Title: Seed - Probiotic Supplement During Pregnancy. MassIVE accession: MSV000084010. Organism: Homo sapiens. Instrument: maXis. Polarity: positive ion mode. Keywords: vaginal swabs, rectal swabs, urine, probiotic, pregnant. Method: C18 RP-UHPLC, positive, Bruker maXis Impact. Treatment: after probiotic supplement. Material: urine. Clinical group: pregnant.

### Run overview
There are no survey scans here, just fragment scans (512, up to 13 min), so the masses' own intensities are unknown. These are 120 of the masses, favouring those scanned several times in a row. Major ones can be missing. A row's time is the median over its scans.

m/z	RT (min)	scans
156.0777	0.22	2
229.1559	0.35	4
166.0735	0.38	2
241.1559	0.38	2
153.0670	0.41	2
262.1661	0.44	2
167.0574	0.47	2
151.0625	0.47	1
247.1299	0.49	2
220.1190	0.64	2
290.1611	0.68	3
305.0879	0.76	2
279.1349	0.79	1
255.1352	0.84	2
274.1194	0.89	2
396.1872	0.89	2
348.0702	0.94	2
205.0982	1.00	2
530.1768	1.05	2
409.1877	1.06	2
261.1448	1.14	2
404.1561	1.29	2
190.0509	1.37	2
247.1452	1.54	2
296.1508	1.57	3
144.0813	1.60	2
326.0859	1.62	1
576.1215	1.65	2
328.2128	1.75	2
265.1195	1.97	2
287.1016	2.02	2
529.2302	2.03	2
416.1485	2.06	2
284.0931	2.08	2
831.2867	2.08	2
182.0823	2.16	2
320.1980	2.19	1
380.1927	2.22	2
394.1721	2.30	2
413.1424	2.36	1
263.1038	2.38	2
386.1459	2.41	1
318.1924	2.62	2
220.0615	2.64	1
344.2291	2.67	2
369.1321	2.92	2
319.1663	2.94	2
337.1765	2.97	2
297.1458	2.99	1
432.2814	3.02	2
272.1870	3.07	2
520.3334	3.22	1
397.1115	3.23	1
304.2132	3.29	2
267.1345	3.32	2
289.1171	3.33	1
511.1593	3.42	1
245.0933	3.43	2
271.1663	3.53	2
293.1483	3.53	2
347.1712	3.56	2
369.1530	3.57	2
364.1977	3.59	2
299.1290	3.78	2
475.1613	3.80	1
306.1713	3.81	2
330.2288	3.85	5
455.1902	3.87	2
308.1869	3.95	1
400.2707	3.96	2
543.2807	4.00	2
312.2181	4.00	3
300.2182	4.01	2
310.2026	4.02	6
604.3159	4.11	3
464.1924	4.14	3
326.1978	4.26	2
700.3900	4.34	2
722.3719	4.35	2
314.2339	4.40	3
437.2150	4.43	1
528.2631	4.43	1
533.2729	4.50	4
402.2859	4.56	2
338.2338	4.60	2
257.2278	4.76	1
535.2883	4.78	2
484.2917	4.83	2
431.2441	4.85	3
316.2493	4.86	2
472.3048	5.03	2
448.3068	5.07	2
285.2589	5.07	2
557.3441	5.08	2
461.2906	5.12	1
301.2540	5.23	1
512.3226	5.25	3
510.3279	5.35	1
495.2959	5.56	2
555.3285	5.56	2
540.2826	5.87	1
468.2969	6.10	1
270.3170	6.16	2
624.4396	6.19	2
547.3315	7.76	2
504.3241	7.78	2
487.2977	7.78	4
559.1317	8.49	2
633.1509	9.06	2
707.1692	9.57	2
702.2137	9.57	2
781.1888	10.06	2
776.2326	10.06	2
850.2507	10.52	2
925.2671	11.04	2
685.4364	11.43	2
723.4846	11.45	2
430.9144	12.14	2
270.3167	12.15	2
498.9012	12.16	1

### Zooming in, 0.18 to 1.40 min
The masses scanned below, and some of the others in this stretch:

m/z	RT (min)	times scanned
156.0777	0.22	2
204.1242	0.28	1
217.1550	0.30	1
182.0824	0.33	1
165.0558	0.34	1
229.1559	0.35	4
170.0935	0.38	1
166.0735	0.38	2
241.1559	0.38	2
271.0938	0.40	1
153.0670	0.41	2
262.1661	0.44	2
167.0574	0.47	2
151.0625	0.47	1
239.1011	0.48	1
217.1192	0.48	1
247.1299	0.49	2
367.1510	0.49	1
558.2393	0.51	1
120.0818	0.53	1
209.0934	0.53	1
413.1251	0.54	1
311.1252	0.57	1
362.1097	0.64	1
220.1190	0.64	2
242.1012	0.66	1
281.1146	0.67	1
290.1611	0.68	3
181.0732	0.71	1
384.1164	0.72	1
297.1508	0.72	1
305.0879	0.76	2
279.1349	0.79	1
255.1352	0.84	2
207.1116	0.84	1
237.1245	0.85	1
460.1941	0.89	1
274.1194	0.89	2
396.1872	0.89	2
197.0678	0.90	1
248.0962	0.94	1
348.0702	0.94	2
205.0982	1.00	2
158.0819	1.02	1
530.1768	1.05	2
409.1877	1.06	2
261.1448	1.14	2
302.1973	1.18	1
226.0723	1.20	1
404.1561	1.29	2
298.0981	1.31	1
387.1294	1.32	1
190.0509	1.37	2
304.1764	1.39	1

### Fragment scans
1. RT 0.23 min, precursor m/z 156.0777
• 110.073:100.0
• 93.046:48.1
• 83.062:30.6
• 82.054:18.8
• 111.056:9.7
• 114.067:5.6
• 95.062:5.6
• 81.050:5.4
[M+H]+, C6H9N3O2, NC(Cc1cnc[nH]1)C(=O)O, histidine [level 2].
Peak formulas, by exact mass:
  83.062: C4H7N2+ from *Cc1cnc[nH]1
  93.046: C5H5N2+ (CH5NO2 lost)
  95.062: C5H7N2+ (CH3NO2 lost)
  110.073: C5H8N3+ histidine immonium
  111.056: C5H7N2O+ (CH3NO lost)

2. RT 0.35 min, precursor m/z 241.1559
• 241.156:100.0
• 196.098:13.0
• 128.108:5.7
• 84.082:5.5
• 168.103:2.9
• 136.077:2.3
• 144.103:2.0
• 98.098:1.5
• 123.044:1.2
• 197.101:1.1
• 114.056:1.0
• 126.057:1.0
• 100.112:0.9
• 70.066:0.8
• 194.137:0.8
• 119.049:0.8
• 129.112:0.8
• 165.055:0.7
Ion formula C12H21N2O3+; adduct and structure open. Estimated probability 0.95.
Peak formulas, by exact mass:
  70.066: C4H8N+ (C8H13NO3 lost)
  84.082: C5H10N+ (C7H11NO3 lost)
  98.098: C6H12N+ (C6H9NO3 lost)
  100.112: C6H14N+ (C6H7NO3 lost)
  114.056: C5H8NO2+ (C7H13NO lost)
  119.049: C8H7O+
  123.044: C7H7O2+ (C5H14N2O lost)
  126.057: C6H8NO2+ (C6H13NO lost)
  128.108: C7H14NO+ (C5H7NO2 lost)
  136.077: C8H10NO+ (C4H11NO2 lost)
  144.103: C7H14NO2+ (C5H7NO lost)
  168.103: C9H14NO2+ (C3H7NO lost)
  196.098: C10H14NO3+ (C2H7N lost)
  241.156: C12H21N2O3+ (precursor)

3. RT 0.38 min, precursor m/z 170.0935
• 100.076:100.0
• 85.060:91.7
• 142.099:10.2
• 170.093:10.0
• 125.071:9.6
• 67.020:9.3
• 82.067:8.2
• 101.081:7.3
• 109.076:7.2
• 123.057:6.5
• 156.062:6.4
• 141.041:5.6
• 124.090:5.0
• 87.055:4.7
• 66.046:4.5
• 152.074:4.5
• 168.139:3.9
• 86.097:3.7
Ion C7H12N3O2+, likely [M+H]+ of C7H11N3O2; structure open. Estimated probability 0.91.
Peak formulas, by exact mass:
  82.067: C5H8N+ (C2H4N2O2 lost)
  87.055: C3H7N2O+ (C4H5NO lost)
  100.076: C5H10NO+ (C2H2N2O lost)
  109.076: C6H9N2+ (CH3NO2 lost)
  123.057: C6H7N2O+ (CH5NO lost)
  125.071: C6H9N2O+ (CH3NO lost)
  142.099: C6H12N3O+ (CO lost)
  170.093: C7H12N3O2+ (precursor)

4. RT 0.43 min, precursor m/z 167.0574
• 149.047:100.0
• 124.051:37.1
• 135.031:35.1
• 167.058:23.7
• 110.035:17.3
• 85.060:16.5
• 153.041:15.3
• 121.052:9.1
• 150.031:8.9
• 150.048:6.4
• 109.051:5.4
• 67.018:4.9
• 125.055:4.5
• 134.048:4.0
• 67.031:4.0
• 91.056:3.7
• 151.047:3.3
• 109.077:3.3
Ion C6H7N4O2+, likely [M+H]+ of C6H6N4O2; structure open. Estimated probability 0.98.
Chance of each structure for C6H6N4O2 [M+H]+:
  2-methoxy-1,7-dihydropurin-6-one, COc1nc2nc[nH]c2c(=O)[nH]1, p=21%
  3-Methylxanthine, Cn1c(=O)[nH]c(=O)c2[nH]cnc21, p=5%
  other, p=74%
Peak formulas, by exact mass:
  67.018: C4H3O+ (C2H4N4O lost)
  109.051: C4H5N4+ (C2H2O2 lost)
  110.035: C4H4N3O+ (C2H3NO lost)
  121.052: C5H5N4+ (CH2O2 lost)
  124.051: C5H6N3O+ (HNCO lost)
  135.031: C5H3N4O+ (CH4O lost)
  149.047: C6H5N4O+ (H2O lost)
  150.031: C6H4N3O2+ (NH3 lost)
  153.041: C5H5N4O2+ (CH2 lost)
  167.058: C6H7N4O2+ (precursor)

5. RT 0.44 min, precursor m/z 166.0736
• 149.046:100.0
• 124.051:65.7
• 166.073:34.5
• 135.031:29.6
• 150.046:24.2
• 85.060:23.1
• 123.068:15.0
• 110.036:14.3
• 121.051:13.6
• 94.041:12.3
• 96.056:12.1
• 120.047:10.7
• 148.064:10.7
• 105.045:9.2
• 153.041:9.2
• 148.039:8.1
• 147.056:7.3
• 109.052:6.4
Ion C6H8N5O+, likely [M+H]+ of C6H7N5O; structure open. Estimated probability 0.99.
Peak formulas, by exact mass:
  94.041: C4H4N3+ (C2H4N2O lost)
  96.056: C4H6N3+ (C2H2N2O lost)
  109.052: C4H5N4+ (C2H3NO lost)
  110.036: C4H4N3O+ (C2H4N2 lost)
  121.051: C5H5N4+ (CH3NO lost)
  123.068: C5H7N4+ (HNCO lost)
  124.051: C5H6N3O+ (CH2N2 lost)
  135.031: C5H3N4O+ (CH5N lost)
  148.064: C6H6N5+ (H2O lost)
  149.046: C6H5N4O+ (NH3 lost)
  166.073: C6H8N5O+ (precursor)

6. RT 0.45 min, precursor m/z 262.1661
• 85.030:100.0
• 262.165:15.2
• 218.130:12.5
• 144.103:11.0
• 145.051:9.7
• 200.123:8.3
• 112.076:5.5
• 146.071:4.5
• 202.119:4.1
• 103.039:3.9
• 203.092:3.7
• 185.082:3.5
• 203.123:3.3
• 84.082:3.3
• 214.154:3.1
[M+H]+ of CAR 5:0;O, C12H23NO5 (rule-based lipid annotation).
Peak formulas, by exact mass:
  85.030: C4H5O2+ (C8H19NO3 lost)
  112.076: C6H10NO+ (C6H14O4 lost)
  144.103: C7H14NO2+ (C5H10O3 lost)
  145.051: C6H9O4+ (C6H15NO lost)
  262.165: C12H24NO5+ (precursor)

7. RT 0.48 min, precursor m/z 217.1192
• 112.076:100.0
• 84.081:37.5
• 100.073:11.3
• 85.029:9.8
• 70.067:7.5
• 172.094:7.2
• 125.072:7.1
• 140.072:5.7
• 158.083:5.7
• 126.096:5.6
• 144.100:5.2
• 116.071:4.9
Ion C9H17N2O4+, likely [M+H]+ of C9H16N2O4; structure open. Estimated probability 0.93.
Chance of each structure for C9H16N2O4 [M+H]+:
  2-acetamido-6-formamidohexanoic acid, CC(=O)NC(CCCCNC=O)C(=O)O (in silico), p=15%
  2,5-Bis(acetylamino)pentanoic acid, CC(=O)NCCCC(NC(C)=O)C(=O)O, p=3%
  6-acetamido-2-formamidohexanoic acid, CC(=O)NCCCCC(NC=O)C(=O)O, p=3%
  other, p=79%
Peak formulas, by exact mass:
  70.067: C4H8N+ (C5H9NO4 lost)
  84.081: C5H10N+ (C4H7NO4 lost)
  85.029: C4H5O2+ (C5H12N2O2 lost)
  112.076: C6H10NO+ (C3H7NO3 lost)
  116.071: C5H10NO2+ (C4H7NO2 lost)
  125.072: C6H9N2O+ (C3H8O3 lost)
  140.072: C7H10NO2+ (C2H7NO2 lost)
  158.083: C7H12NO3+ (C2H5NO lost)

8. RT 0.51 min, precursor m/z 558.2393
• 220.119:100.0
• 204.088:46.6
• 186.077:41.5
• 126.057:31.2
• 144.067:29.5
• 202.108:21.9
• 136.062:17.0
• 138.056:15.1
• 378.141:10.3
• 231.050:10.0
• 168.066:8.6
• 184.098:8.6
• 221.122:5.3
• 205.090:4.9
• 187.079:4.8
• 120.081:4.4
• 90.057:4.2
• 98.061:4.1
Ion C22H40NO15+, likely [M+H]+ of C22H39NO15; structure open. This scan alone may not settle the call. Estimated probability 0.78.
Peak formulas, by exact mass:
  90.057: C3H8NO2+
  98.061: C5H8NO+
  120.081: C8H10N+
  126.057: C6H8NO2+
  136.062: C4H10NO4+
  138.056: C7H8NO2+
  144.067: C6H10NO3+
  168.066: C8H10NO3+
  184.098: C9H14NO3+
  186.077: C8H12NO4+
  202.108: C9H16NO4+
  204.088: C8H14NO5+
  220.119: C9H18NO5+
  231.050: C9H11O7+
  378.141: C15H24NO10+ (C7H16O5 lost)

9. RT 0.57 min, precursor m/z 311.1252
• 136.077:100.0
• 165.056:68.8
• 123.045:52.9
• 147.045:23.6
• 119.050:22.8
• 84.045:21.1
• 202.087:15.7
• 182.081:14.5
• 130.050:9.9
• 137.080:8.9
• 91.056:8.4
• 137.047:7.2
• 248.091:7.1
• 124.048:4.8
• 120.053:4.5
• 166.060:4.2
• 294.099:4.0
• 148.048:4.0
Level 2: Glutamyltyrosine | C14H18N2O6 | [M+H]+ | NC(CCC(=O)NC(Cc1ccc(O)cc1)C(=O)O)C(=O)O.
Peak formulas, by exact mass:
  84.045: C4H6NO+
  91.056: C7H7+ benzyl/tropylium
  119.050: C8H7O+ (C6H12N2O5 lost)
  123.045: C7H7O2+ (C7H12N2O4 lost)
  130.050: C5H8NO3+ from *C(=O)CCC(N)C(=O)O
  136.077: C8H10NO+ tyrosine immonium
  147.045: C9H7O2+ (C5H12N2O4 lost)
  165.056: C9H9O3+ from *C(Cc1ccc(O)cc1)C(=O)O
  182.081: C9H12NO3+ from *NC(Cc1ccc(O)cc1)C(=O)O
  202.087: C12H12NO2+ (C2H7NO4 lost)
  294.099: C14H16NO6+ (NH3 lost)

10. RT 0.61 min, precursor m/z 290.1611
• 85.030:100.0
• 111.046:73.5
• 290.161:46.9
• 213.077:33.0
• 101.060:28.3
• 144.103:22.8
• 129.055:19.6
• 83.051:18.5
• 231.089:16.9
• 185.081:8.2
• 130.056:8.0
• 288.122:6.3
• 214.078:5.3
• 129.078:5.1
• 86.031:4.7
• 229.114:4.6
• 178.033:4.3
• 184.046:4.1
CAR 6:1;O2, C13H23NO6, [M+H]+; acylcarnitine by its class-specific fragments.
Peak formulas, by exact mass:
  83.051: C5H7O+
  85.030: C4H5O2+
  101.060: C5H9O2+ (C8H15NO4 lost)
  111.046: C6H7O2+ (C7H17NO4 lost)
  129.055: C6H9O3+ (C7H15NO3 lost)
  144.103: C7H14NO2+ (C6H10O4 lost)
  213.077: C10H13O5+
  231.089: C10H15O6+ (C3H9N lost)
  290.161: C13H24NO6+ (precursor)

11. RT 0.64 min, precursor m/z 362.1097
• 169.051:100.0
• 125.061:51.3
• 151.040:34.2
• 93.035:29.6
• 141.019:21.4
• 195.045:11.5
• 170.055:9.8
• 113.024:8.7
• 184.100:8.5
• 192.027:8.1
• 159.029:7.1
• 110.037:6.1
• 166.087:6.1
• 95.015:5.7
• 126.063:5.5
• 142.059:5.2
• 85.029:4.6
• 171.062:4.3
Ion C14H20NO10+, likely [M+NH4]+ of C14H16O10; structure open. Estimated probability 0.95.
Chance of each structure for C14H16O10 [M+NH4]+:
  Vanillic acid 4-O-glucuronide, COc1cc(C(=O)O)ccc1OC1OC(C(=O)O)C(O)C(O)C1O, p=8%
  Vanillic acid glucuronide, COc1cc(C(=O)OC2OC(C(=O)O)C(O)C(O)C2O)ccc1O, p=8%
  Isovanillic acid glucuronide, COc1ccc(C(=O)OC2OC(C(=O)O)C(O)C(O)C2O)cc1O, p=3%
  other, p=81%
Peak formulas, by exact mass:
  85.029: C4H5O2+
  93.035: C6H5O+
  113.024: C5H5O3+
  125.061: C7H9O2+
  141.019: C6H5O4+
  151.040: C8H7O3+
  159.029: C6H7O5+
  166.087: C9H12NO2+ (C5H8O8 lost)
  169.051: C8H9O4+ (C6H11NO6 lost)
  184.100: C9H14NO3+ (C5H6O7 lost)
  195.045: C13H7O2+

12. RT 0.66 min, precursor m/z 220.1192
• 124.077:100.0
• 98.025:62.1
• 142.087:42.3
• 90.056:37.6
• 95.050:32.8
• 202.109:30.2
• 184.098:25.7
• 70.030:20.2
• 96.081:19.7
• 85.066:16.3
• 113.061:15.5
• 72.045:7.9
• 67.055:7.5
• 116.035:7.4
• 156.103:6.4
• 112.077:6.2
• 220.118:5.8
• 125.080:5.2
[M+H]+ of C9H17NO5. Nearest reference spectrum pantothenic acid, CC(C)(CO)C(O)C(=O)NCCC(=O)O; the fit is partial, so an isomer is as likely.
Peak formulas, by exact mass:
  67.055: C5H7+ (C4H11NO5 lost)
  70.030: C3H4NO+ (C6H14O4 lost)
  72.045: C3H6NO+ (C6H12O4 lost)
  85.066: C5H9O+ (C4H9NO4 lost)
  90.056: C3H8NO2+ (C6H10O3 lost)
  95.050: C6H7O+
  96.081: C6H10N+ (C3H8O5 lost)
  98.025: C4H4NO2+
  112.077: C6H10NO+ (C3H8O4 lost)
  113.061: C6H9O2+ (C3H9NO3 lost)
  116.035: C4H6NO3+ (C5H12O2 lost)
  124.077: C7H10NO+
  142.087: C7H12NO2+ (C2H6O3 lost)
  156.103: C8H14NO2+ (CH2O2 + H2O lost)
  184.098: C9H14NO3+ (2 H2O lost)
  202.109: C9H16NO4+ (H2O lost)
  220.118: C9H18NO5+ (precursor)

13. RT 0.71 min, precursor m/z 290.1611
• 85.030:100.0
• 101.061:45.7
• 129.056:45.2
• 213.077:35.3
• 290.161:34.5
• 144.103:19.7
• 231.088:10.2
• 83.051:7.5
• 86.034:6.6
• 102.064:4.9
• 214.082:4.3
Fragments are those of a acylcarnitine. Mass fits CAR 6:1;O2, C13H23NO6, as [M+H]+.
Peak formulas, by exact mass:
  83.051: C5H7O+
  85.030: C4H5O2+
  101.061: C5H9O2+ (C8H15NO4 lost)
  129.056: C6H9O3+ (C7H15NO3 lost)
  144.103: C7H14NO2+ (C6H10O4 lost)
  213.077: C10H13O5+
  231.088: C10H15O6+ (C3H9N lost)
  290.161: C13H24NO6+ (precursor)

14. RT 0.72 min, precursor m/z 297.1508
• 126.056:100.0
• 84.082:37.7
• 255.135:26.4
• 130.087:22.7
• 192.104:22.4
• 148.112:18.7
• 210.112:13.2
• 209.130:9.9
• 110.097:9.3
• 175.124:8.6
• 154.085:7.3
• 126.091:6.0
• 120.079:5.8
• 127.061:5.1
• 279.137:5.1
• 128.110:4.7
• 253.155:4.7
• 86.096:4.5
Low-mass fragments fit 110.097 C7H12N+, 84.082 C5H10N+. Commonly read as 84.082 (lysine or pipecolate immonium), though other structures fit.

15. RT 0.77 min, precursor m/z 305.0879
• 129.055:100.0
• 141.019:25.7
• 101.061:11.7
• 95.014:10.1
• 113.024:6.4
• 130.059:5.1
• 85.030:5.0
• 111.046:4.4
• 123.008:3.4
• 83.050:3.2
Ion C12H17O9+, likely [M+H]+ of C12H16O9; structure open. Estimated probability 0.95.
Chance of each structure for C12H16O9 [M+H]+:
  CC1=C(OC2OC(C(=O)O)C(O)C(O)C2O)C(=O)C(C)O1 (in silico), p=16%
  other, p=84%
Peak formulas, by exact mass:
  85.030: C4H5O2+
  95.014: C5H3O2+
  101.061: C5H9O2+
  111.046: C6H7O2+ (C6H10O7 lost)
  113.024: C5H5O3+ (C7H12O6 lost)
  129.055: C6H9O3+ (C6H8O6 lost)
  141.019: C6H5O4+ (C6H12O5 lost)

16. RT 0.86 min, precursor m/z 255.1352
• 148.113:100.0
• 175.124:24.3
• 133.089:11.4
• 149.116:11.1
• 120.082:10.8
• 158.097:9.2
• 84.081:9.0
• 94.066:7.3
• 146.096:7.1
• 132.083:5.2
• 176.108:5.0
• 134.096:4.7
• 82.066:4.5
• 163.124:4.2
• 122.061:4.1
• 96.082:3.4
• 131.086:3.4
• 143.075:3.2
Ion C12H19N2O4+, likely [M+H]+ of C12H18N2O4; structure open. Estimated probability 0.90.
Peak formulas, by exact mass:
  82.066: C5H8N+ (C7H11NO4 lost)
  84.081: C5H10N+ (C7H9NO4 lost)
  94.066: C6H8N+ (C6H11NO4 lost)
  120.082: C8H10N+ (C4H9NO4 lost)
  122.061: C7H8NO+ (C5H11NO3 lost)
  132.083: C9H10N+ (C3H9NO4 lost)
  134.096: C9H12N+ (C3H7NO4 lost)
  146.096: C10H12N+ (C2H7NO4 lost)
  148.113: C10H14N+ (C2H5NO4 lost)
  158.097: C11H12N+
  163.124: C10H15N2+ (C2H4O4 lost)
  175.124: C11H15N2+ (CH4O4 lost)
  176.108: C11H14NO+ (CH5NO3 lost)

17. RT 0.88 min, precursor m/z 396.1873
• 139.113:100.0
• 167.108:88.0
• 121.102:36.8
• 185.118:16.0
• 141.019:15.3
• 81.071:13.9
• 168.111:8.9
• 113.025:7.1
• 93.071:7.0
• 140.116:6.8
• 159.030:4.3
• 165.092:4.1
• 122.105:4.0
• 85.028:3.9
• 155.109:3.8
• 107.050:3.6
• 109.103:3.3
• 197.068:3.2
Ion C16H30NO10+, likely [M+NH4]+ of C16H26O10; structure open. Estimated probability 0.99.
Peak formulas, by exact mass:
  81.071: C6H9+
  93.071: C7H9+
  113.025: C5H5O3+
  121.102: C9H13+
  139.113: C9H15O+
  141.019: C6H5O4+
  159.030: C6H7O5+
  165.092: C10H13O2+
  167.108: C10H15O2+
  185.118: C10H17O3+

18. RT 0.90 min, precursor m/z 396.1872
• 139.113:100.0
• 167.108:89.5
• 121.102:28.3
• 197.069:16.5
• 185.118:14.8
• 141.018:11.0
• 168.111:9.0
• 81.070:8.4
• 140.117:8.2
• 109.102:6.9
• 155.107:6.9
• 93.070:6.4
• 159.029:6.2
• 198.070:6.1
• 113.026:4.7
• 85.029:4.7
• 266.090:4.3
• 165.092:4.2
Ion C16H30NO10+, likely [M+NH4]+ of C16H26O10; structure open. Estimated probability 0.98.
Peak formulas, by exact mass:
  81.070: C6H9+
  85.029: C4H5O2+
  93.070: C7H9+
  109.102: C8H13+
  121.102: C9H13+
  139.113: C9H15O+
  141.018: C6H5O4+
  155.107: C9H15O2+
  159.029: C6H7O5+
  165.092: C10H13O2+
  167.108: C10H15O2+
  185.118: C10H17O3+
  197.069: C6H13O7+ (C10H17NO3 lost)
  266.090: C9H16NO8+ (C7H14O2 lost)

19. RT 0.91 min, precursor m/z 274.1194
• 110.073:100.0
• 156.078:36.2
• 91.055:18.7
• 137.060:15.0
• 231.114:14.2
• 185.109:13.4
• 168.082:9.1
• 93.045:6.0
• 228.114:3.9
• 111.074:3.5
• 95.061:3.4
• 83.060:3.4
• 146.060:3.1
Ion C14H16N3O3+, likely [M+H]+ of C14H15N3O3; structure open. Estimated probability 0.96.
Chance of each structure for C14H15N3O3 [M+H]+:
  O=C(Cc1ccccc1)NC(Cc1cnc[nH]1)C(=O)O, p=49%
  other, p=51%
Peak formulas, by exact mass:
  91.055: C7H7+ (C7H9N3O3 lost)
  93.045: C5H5N2+ (C9H11NO3 lost)
  110.073: C5H8N3+ (C9H8O3 lost)
  137.060: C8H9O2+ (C6H7N3O lost)
  156.078: C6H10N3O2+ (C8H6O lost)
  168.082: C12H10N+ (C2H6N2O3 lost)
  185.109: C12H13N2+ (C2H3NO3 lost)
  231.114: C13H15N2O2+ (HNCO lost)

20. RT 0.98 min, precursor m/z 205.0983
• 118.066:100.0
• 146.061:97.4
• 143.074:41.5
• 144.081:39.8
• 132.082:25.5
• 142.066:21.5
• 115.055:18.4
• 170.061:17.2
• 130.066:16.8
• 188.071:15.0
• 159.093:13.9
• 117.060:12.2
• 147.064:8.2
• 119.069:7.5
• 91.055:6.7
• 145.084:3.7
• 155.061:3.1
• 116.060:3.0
Neutral formula C11H12N2O2 ([M+H]+); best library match Tryptophan, SMILES NC(Cc1c[nH]c2ccccc12)C(=O)O.
Peak formulas, by exact mass:
  91.055: C7H7+ (C4H6N2O2 lost)
  115.055: C9H7+ (C2H6N2O2 lost)
  118.066: C8H8N+ from *c1c[nH]c2ccccc12
  130.066: C9H8N+ indolylmethyl (quinolinium)
  132.082: C9H10N+ from *Cc1c[nH]c2ccccc12
  142.066: C10H8N+ (CH5NO2 lost)
  144.081: C10H10N+ (CH3NO2 lost)
  146.061: C9H8NO+ (C2H5NO lost)
  159.093: C10H11N2+ tryptophan immonium
  170.061: C11H8NO+ (H2O + NH3 lost)
  188.071: C11H10NO2+ (NH3 lost)

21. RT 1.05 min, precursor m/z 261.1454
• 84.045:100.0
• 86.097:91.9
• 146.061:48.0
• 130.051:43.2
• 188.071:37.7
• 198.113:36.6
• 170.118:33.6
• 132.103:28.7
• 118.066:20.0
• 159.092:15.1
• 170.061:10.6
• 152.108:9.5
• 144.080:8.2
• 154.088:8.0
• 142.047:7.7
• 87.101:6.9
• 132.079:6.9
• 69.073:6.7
C11H20N2O5, [M+H]+: gamma-Glutamylleucine or an isomer (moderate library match). CC(C)CC(NC(=O)CCC(N)C(=O)O)C(=O)O.
Peak formulas, by exact mass:
  84.045: C4H6NO+ (C7H15NO4 lost)
  86.097: C5H12N+ (C6H9NO5 lost)
  130.051: C5H8NO3+ (C6H13NO2 lost)
  132.103: C6H14NO2+ (C5H7NO3 lost)
  152.108: C9H14NO+ (C2H7NO4 lost)
  170.118: C9H16NO2+ (C2H5NO3 lost)
  198.113: C10H16NO3+ (CH5NO2 lost)

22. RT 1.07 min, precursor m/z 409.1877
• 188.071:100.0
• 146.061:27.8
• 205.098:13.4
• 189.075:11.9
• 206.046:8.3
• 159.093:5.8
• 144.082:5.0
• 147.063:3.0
Ion formula C22H25N4O4+; adduct and structure open. Estimated probability 0.99.
Peak formulas, by exact mass:
  144.082: C10H10N+
  146.061: C9H8NO+
  159.093: C10H11N2+
  188.071: C11H10NO2+
  205.098: C11H13N2O2+
  206.046: C10H8NO4+

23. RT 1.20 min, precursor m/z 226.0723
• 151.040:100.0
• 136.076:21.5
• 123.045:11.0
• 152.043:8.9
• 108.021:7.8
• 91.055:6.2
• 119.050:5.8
Ion C10H12NO5+, likely [M+H]+ of C10H11NO5; structure open. Estimated probability 0.99.
Chance of each structure for C10H11NO5 [M+H]+:
  3-Methoxy-4-hydroxyhippuric acid, COc1cc(C(=O)NCC(=O)O)ccc1O, p=10%
  other, p=90%
Peak formulas, by exact mass:
  91.055: C7H7+ (C3H5NO5 lost)
  119.050: C8H7O+ (C2H5NO4 lost)
  123.045: C7H7O2+ (C3H5NO3 lost)
  136.076: C8H10NO+ (C2H2O4 lost)
  151.040: C8H7O3+ (C2H5NO2 lost)

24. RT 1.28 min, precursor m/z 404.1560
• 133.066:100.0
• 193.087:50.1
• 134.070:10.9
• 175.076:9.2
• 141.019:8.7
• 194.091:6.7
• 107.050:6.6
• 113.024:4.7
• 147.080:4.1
Ion C17H26NO10+, likely [M+NH4]+ of C17H22O10; structure open. Estimated probability 1.00.
Chance of each structure for C17H22O10 [M+NH4]+:
  O=C(CCC(O)Cc1cccc(O)c1)OC1OC(C(=O)O)C(O)C(O)C1O, p=14%
  other, p=86%
Peak formulas, by exact mass:
  107.050: C7H7O+
  113.024: C5H5O3+
  133.066: C9H9O+
  141.019: C6H5O4+
  175.076: C11H11O2+
  193.087: C11H13O3+

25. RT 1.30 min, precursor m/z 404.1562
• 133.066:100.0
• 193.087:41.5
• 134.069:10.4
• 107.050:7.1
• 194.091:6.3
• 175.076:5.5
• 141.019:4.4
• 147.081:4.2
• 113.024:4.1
Ion C17H26NO10+, likely [M+NH4]+ of C17H22O10; structure open. Estimated probability 1.00.
Chance of each structure for C17H22O10 [M+NH4]+:
  O=C(CCC(O)Cc1cccc(O)c1)OC1OC(C(=O)O)C(O)C(O)C1O, p=14%
  other, p=86%
Peak formulas, by exact mass:
  107.050: C7H7O+
  113.024: C5H5O3+
  133.066: C9H9O+
  141.019: C6H5O4+
  147.081: C10H11O+
  175.076: C11H11O2+
  193.087: C11H13O3+

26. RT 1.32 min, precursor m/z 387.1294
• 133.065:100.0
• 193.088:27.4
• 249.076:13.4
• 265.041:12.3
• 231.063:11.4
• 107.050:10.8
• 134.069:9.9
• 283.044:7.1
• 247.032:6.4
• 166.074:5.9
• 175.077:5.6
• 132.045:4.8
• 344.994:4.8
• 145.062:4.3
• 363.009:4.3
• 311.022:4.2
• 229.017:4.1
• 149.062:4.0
Comes out with scan 24, and together they fit one molecule, C17H22O10, as [M+NH4]+ there and [M+H]+ here. That would make the ion C17H23O10+.
Chance of each structure for C17H22O10 [M+H]+:
  O=C(CCC(O)Cc1cccc(O)c1)OC1OC(C(=O)O)C(O)C(O)C1O, p=17%
  other, p=83%
Peak formulas, by exact mass:
  107.050: C7H7O+
  133.065: C9H9O+
  149.062: C9H9O2+
  175.077: C11H11O2+
  193.088: C11H13O3+ (C6H10O7 lost)
  249.076: C13H13O5+ (C4H10O5 lost)

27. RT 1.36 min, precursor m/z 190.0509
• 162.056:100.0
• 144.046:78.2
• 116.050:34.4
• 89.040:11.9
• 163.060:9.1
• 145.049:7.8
[M+H]+, C10H7NO3, O=C(O)c1cc(=O)c2ccccc2[nH]1, Kynurenic acid [level 2].
Peak formulas, by exact mass:
  89.040: C7H5+ (C3H3NO3 lost)
  116.050: C8H6N+ (C2H2O3 lost)
  144.046: C9H6NO+ (CH2O2 lost)
  162.056: C9H8NO2+ (CO lost)

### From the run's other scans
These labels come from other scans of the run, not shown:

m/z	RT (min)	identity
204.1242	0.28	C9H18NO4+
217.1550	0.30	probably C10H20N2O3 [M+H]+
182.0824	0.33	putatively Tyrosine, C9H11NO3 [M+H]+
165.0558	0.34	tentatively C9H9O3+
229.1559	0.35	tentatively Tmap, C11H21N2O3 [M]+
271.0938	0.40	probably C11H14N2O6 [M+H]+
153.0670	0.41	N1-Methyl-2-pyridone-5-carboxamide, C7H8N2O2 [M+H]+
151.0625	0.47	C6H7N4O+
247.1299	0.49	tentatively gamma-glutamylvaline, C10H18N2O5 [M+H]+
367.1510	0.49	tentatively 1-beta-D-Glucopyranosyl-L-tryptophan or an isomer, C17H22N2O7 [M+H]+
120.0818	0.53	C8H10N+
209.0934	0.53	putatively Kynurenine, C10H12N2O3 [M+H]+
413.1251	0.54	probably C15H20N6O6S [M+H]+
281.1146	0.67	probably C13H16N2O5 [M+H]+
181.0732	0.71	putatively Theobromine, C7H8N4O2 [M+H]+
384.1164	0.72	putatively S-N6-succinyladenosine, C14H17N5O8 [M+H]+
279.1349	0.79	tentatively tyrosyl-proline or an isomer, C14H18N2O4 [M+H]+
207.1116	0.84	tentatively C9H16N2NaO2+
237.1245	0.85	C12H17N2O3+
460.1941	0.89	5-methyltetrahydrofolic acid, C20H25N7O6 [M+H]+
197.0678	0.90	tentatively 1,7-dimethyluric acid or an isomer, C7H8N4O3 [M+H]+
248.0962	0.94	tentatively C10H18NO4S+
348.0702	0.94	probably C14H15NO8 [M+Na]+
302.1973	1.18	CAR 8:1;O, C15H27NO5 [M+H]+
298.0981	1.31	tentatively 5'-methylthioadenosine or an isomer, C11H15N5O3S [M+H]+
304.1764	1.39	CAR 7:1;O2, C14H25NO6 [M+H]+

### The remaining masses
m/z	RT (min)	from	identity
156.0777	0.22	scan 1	putatively histidine, C6H9N3O2 [M+H]+
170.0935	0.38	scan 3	probably C7H11N3O2 [M+H]+
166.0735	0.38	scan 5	probably C6H7N5O [M+H]+
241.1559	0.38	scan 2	C12H21N2O3+
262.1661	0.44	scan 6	CAR 5:0;O, C12H23NO5 [M+H]+
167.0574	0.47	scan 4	probably C6H6N4O2 [M+H]+
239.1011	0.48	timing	probably [M+Na]+ of the molecule that gives 217.1192 (C9H16N2O4)
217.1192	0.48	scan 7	probably C9H16N2O4 [M+H]+
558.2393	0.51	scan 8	probably C22H39NO15 [M+H]+
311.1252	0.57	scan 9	putatively Glutamyltyrosine, C14H18N2O6 [M+H]+
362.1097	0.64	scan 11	probably C14H16O10 [M+NH4]+
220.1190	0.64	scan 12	tentatively pantothenic acid or an isomer, C9H17NO5 [M+H]+
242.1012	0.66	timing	probably [M+Na]+ of the molecule that gives 220.1190 (tentatively pantothenic acid or an isomer)
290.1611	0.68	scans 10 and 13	CAR 6:1;O2, C13H23NO6 [M+H]+
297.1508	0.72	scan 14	unknown
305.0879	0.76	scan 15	probably C12H16O9 [M+H]+
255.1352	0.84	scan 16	probably C12H18N2O4 [M+H]+
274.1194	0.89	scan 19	probably C14H15N3O3 [M+H]+
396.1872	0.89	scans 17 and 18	probably C16H26O10 [M+NH4]+
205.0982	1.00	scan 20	putatively Tryptophan, C11H12N2O2 [M+H]+
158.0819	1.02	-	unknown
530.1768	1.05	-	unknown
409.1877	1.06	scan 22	C22H25N4O4+
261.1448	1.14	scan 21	tentatively gamma-Glutamylleucine or an isomer, C11H20N2O5 [M+H]+
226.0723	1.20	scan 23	probably C10H11NO5 [M+H]+
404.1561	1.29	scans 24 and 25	probably C17H22O10 [M+NH4]+
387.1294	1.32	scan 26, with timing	probably [M+H]+ of the molecule that gives 404.1561 (C17H22O10)
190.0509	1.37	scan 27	putatively Kynurenic acid, C10H7NO3 [M+H]+

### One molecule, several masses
- At 0.48 min, 2 masses probably come from one molecule, C9H16N2O4: 217.1192 [M+H]+ and 239.1011 [M+Na]+.
- At 0.64 min, 2 masses probably come from one molecule, tentatively pantothenic acid or an isomer (C9H17NO5): 220.1190 [M+H]+ and 242.1012 [M+Na]+.
- At 1.29 min, 2 masses probably come from one molecule, C17H22O10: 404.1561 [M+NH4]+ and 387.1294 [M+H]+.